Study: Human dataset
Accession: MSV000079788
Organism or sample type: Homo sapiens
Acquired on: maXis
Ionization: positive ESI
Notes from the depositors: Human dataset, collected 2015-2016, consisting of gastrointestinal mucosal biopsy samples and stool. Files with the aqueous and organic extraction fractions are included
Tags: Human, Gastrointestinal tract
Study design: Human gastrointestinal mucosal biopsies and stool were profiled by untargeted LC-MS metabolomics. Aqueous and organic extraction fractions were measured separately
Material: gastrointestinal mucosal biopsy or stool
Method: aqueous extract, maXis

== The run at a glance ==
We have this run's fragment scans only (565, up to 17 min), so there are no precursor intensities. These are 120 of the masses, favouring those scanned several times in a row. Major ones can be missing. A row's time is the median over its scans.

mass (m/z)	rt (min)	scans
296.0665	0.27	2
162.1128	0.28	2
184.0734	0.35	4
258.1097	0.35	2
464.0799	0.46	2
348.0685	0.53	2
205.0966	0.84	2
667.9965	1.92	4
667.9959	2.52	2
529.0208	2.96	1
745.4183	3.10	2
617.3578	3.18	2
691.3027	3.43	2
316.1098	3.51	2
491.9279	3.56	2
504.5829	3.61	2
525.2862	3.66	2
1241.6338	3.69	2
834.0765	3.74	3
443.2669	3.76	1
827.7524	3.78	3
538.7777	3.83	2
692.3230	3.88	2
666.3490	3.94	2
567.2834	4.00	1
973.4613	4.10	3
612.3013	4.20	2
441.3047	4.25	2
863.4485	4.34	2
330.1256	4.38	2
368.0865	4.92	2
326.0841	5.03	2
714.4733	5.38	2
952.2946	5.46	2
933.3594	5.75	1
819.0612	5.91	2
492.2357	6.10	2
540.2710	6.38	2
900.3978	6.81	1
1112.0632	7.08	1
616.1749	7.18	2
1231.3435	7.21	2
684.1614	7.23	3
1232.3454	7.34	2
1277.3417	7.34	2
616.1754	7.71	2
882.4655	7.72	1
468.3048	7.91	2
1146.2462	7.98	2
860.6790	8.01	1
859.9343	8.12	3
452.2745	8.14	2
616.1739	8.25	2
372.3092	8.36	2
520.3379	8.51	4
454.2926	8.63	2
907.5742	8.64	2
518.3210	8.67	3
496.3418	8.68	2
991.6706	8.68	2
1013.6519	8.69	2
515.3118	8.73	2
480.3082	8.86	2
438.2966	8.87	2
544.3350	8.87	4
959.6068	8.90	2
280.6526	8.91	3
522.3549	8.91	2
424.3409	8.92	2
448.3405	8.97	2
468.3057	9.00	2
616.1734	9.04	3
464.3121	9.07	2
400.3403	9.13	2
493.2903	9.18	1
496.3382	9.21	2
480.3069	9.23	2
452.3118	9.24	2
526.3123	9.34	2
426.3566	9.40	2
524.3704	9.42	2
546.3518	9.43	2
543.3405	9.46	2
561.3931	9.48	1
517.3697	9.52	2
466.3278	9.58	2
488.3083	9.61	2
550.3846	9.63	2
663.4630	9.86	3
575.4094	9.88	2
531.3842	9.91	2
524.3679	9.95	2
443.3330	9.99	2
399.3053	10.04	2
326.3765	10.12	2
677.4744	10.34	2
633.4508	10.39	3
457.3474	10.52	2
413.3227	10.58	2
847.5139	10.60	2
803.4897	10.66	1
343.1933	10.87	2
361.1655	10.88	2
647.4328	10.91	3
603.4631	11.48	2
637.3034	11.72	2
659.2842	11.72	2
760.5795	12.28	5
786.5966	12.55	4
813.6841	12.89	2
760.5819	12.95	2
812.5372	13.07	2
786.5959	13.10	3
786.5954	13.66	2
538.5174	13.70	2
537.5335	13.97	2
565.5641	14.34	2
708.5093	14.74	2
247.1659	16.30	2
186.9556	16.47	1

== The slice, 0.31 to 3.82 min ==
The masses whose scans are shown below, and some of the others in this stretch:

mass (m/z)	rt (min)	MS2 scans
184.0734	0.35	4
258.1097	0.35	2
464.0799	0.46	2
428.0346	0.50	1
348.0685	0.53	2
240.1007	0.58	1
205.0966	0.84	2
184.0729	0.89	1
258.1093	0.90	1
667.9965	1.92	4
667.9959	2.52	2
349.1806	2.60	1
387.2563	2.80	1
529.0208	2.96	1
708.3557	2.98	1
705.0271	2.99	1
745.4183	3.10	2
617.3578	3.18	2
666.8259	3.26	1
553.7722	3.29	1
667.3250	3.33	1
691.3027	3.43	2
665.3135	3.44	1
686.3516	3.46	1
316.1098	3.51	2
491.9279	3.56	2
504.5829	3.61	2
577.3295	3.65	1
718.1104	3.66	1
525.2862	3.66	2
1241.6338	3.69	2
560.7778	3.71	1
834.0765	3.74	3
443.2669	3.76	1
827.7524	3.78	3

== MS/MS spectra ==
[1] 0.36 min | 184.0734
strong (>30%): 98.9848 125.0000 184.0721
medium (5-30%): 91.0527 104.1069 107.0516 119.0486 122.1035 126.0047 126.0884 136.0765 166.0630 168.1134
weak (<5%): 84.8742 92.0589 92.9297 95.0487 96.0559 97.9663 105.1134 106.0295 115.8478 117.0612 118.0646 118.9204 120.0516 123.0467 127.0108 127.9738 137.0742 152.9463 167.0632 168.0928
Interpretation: [M]+ of C5H15NO4P, probably Phosphocholine, C[N+](C)(C)CCOP(=O)([O-])O.
Candidates for C5H14NO4P [M]+, with the chance of each:
- Phosphocholine, C[N+](C)(C)CCOP(=O)([O-])O, p=0.89
- other, p=0.11
Peak assignments:
- m/z 98.9848 H4O4P+ loss of C5H11N
- m/z 104.1069 C5H14NO+ choline
- m/z 125.0000 C2H6O4P+ loss of C3H9N
- m/z 166.0630 C5H13NO3P+ loss of H2O
- m/z 184.0721 C5H15NO4P+ (precursor)

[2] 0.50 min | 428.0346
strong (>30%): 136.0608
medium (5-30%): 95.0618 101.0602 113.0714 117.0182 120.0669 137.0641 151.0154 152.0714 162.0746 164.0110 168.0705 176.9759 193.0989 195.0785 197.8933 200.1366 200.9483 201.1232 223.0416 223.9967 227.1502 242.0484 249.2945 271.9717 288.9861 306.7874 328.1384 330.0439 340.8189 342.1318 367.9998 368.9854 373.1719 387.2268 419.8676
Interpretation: Ion formula probably C10H16N5O10P2+.
Candidates for C10H15N5O10P2 [M+H]+, with the chance of each:
- Adenosine 5'-diphosphate, Nc1ncnc2c1ncn2C1OC(COP(=O)(O)OP(=O)(O)O)C(O)C1O, p=0.07
- Adenosine 3',5'-diphosphate, Nc1ncnc2c1ncn2C1OC(COP(=O)(O)O)C(OP(=O)(O)O)C1O, p=0.06
- adenosine-2'-5'-diphosphate, Nc1ncnc2c1ncn2C1OC(COP(=O)(O)O)C(O)C1OP(=O)(O)O, p=0.04
- other, p=0.83
Peak assignments:
- m/z 101.0602 C5H9O2+
- m/z 113.0714 C5H9N2O+
- m/z 152.0714 C8H10NO2+
- m/z 368.9854 C9H11N2O10P2+ loss of CH5N3

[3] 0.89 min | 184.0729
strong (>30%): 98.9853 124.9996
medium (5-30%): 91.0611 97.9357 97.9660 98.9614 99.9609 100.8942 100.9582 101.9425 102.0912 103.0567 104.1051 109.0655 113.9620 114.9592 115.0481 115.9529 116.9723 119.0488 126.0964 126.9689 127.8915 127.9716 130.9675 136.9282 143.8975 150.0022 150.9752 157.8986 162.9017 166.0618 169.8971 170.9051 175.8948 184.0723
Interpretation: Ion formula probably C5H15NO4P+. May be an in-source fragment.

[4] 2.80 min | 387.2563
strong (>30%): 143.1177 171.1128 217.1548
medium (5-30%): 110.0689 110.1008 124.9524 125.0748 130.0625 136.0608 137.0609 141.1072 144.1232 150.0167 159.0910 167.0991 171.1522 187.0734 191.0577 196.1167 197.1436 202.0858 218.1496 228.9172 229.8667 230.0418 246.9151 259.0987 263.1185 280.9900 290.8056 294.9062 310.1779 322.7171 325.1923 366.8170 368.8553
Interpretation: Small ions: 159.0910 C10H11N2+.

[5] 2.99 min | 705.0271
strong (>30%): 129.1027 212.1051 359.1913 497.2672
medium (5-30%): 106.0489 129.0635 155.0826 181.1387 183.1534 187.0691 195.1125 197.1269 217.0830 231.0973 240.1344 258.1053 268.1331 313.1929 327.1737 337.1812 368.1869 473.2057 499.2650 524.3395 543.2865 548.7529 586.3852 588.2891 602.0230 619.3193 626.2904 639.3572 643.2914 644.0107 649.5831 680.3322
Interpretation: Small ions: 106.0489 C3H8NO3+.

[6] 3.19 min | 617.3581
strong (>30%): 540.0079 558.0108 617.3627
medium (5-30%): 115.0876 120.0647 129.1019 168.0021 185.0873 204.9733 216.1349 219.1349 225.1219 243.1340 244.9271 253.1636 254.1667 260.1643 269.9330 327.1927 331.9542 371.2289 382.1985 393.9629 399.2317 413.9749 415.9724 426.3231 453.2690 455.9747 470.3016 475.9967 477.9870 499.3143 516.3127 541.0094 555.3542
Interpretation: Ion formula probably C26H49N8O9+. A better scan would help confirm this.
Peak assignments:
- m/z 115.0876 C5H11N2O+
- m/z 120.0647 C4H10NO3+
- m/z 204.9733 C4HN2O8+
- m/z 254.1667 C18H22O+•
- m/z 260.1643 C16H22NO2+
- m/z 516.3127 C22H42N7O7+ loss of C4H7NO2
- m/z 617.3627 C26H49N8O9+ (precursor)

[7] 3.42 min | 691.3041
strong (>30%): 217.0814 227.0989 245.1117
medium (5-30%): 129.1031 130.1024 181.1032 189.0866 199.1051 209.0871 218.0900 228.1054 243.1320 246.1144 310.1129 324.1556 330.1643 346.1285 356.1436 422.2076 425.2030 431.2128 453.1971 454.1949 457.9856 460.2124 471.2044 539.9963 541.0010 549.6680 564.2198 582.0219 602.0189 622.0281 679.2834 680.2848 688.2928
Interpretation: No confident match or formula.

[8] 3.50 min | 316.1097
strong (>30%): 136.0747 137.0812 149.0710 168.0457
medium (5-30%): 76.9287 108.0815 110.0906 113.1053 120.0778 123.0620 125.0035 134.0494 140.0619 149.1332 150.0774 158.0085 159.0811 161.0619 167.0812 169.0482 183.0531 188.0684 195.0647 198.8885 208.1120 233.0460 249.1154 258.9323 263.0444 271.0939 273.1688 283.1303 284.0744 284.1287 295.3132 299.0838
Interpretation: Likely formula C16H17N3O2S ([M+H]+, ion C16H18N3O2S+). A better scan would help confirm this.
Peak assignments:
- m/z 108.0815 C7H10N+
- m/z 136.0747 C8H10NO+ loss of C8H8N2OS
- m/z 149.0710 C8H9N2O+ loss of C8H9NOS
- m/z 159.0811 C11H11O+ loss of C5H7N3OS
- m/z 161.0619 C7H13O2S+ loss of C9H5N3
- m/z 167.0812 C8H11N2O2+ loss of C8H7NS
- m/z 208.1120 C15H14N+ loss of CH4N2O2S
- m/z 283.1303 C16H17N3O2+•
- m/z 299.0838 C16H15N2O2S+ loss of NH3

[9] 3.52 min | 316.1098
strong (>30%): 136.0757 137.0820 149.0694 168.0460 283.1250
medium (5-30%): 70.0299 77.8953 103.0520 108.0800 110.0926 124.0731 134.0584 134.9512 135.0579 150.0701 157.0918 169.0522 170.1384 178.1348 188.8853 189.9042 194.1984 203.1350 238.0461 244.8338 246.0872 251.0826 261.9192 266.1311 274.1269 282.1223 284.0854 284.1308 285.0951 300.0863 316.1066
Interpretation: Likely formula C16H17N3O2S ([M+H]+, ion C16H18N3O2S+).

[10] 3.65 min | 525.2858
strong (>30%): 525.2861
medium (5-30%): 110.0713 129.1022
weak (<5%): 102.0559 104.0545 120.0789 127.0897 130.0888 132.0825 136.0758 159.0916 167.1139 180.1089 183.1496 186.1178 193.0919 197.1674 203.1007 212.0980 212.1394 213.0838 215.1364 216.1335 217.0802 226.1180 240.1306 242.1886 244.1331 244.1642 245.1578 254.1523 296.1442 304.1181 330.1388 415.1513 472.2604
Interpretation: Small ions: 102.0559 C4H8NO2+.

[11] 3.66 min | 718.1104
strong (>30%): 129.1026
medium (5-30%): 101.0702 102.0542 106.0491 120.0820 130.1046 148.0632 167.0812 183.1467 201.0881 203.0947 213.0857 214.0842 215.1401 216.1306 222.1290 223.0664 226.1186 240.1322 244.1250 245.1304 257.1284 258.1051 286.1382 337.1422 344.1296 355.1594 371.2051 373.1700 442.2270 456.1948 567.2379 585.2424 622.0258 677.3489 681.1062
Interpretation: Small ions: 106.0491 C3H8NO3+, 102.0542 C4H8NO2+, 101.0702 C4H9N2O+.

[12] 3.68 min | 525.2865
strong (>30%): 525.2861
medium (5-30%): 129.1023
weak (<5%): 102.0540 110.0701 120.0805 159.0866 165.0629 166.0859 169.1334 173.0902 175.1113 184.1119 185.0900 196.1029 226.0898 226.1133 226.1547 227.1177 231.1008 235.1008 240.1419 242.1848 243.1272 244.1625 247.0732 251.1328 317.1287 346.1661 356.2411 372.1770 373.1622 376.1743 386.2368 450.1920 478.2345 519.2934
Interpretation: Small ions: 120.0805 C8H10N+, 102.0540 C4H8NO2+.

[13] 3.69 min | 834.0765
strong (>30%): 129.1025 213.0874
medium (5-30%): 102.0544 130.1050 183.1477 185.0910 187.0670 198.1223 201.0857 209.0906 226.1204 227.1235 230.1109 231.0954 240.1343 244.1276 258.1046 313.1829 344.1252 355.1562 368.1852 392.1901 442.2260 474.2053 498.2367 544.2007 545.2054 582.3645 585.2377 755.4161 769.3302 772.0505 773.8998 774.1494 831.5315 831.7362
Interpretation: Small ions: 102.0544 C4H8NO2+.

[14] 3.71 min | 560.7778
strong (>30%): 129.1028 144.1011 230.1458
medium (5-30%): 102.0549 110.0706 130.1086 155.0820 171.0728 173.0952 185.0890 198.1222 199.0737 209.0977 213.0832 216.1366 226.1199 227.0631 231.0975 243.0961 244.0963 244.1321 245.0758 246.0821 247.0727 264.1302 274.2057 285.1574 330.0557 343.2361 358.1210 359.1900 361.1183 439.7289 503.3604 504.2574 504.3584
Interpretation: Small ions: 102.0549 C4H8NO2+.

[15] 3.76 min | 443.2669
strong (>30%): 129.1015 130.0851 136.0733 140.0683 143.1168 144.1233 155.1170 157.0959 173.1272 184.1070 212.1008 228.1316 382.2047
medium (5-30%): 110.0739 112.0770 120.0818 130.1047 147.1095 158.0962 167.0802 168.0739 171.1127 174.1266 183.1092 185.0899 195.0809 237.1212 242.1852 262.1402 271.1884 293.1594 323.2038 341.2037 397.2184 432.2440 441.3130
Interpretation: Small ions: 158.0962 C11H12N+, 144.1233 C5H14N5+.

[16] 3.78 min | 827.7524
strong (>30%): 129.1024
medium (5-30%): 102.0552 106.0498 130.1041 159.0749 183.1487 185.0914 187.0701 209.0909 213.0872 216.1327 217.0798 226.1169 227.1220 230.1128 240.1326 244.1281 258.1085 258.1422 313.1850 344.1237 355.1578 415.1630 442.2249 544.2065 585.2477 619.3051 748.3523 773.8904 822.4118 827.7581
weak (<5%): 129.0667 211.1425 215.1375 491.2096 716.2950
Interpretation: Small ions: 106.0498 C3H8NO3+, 102.0552 C4H8NO2+.

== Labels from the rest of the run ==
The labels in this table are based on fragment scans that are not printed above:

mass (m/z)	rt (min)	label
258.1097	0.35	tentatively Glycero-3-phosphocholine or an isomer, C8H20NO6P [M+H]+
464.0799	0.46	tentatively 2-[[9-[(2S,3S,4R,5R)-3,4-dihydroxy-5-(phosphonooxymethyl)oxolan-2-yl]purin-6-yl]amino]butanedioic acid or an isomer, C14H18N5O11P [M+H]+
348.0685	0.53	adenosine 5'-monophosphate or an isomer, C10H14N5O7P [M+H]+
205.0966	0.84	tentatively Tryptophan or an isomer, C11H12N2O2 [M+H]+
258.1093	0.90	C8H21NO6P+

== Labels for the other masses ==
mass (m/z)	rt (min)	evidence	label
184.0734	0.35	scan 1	likely Phosphocholine, C5H15NO4P [M]+
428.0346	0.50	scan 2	tentatively C10H16N5O10P2+
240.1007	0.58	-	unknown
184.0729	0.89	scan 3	tentatively C5H15NO4P+
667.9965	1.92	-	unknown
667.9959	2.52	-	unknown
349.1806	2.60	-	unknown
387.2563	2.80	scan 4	unknown
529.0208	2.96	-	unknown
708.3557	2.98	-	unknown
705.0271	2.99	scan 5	unknown
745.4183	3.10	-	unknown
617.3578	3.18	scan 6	tentatively C26H49N8O9+
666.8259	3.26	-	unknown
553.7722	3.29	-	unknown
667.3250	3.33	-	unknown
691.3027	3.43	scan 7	unknown
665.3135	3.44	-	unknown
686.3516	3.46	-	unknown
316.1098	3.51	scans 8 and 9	probably C16H17N3O2S [M+H]+
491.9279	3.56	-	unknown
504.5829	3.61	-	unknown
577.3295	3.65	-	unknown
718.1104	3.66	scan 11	unknown
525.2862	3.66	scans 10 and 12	unknown
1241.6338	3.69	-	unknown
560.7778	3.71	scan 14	unknown
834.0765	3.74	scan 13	unknown
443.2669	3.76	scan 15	unknown
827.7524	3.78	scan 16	unknown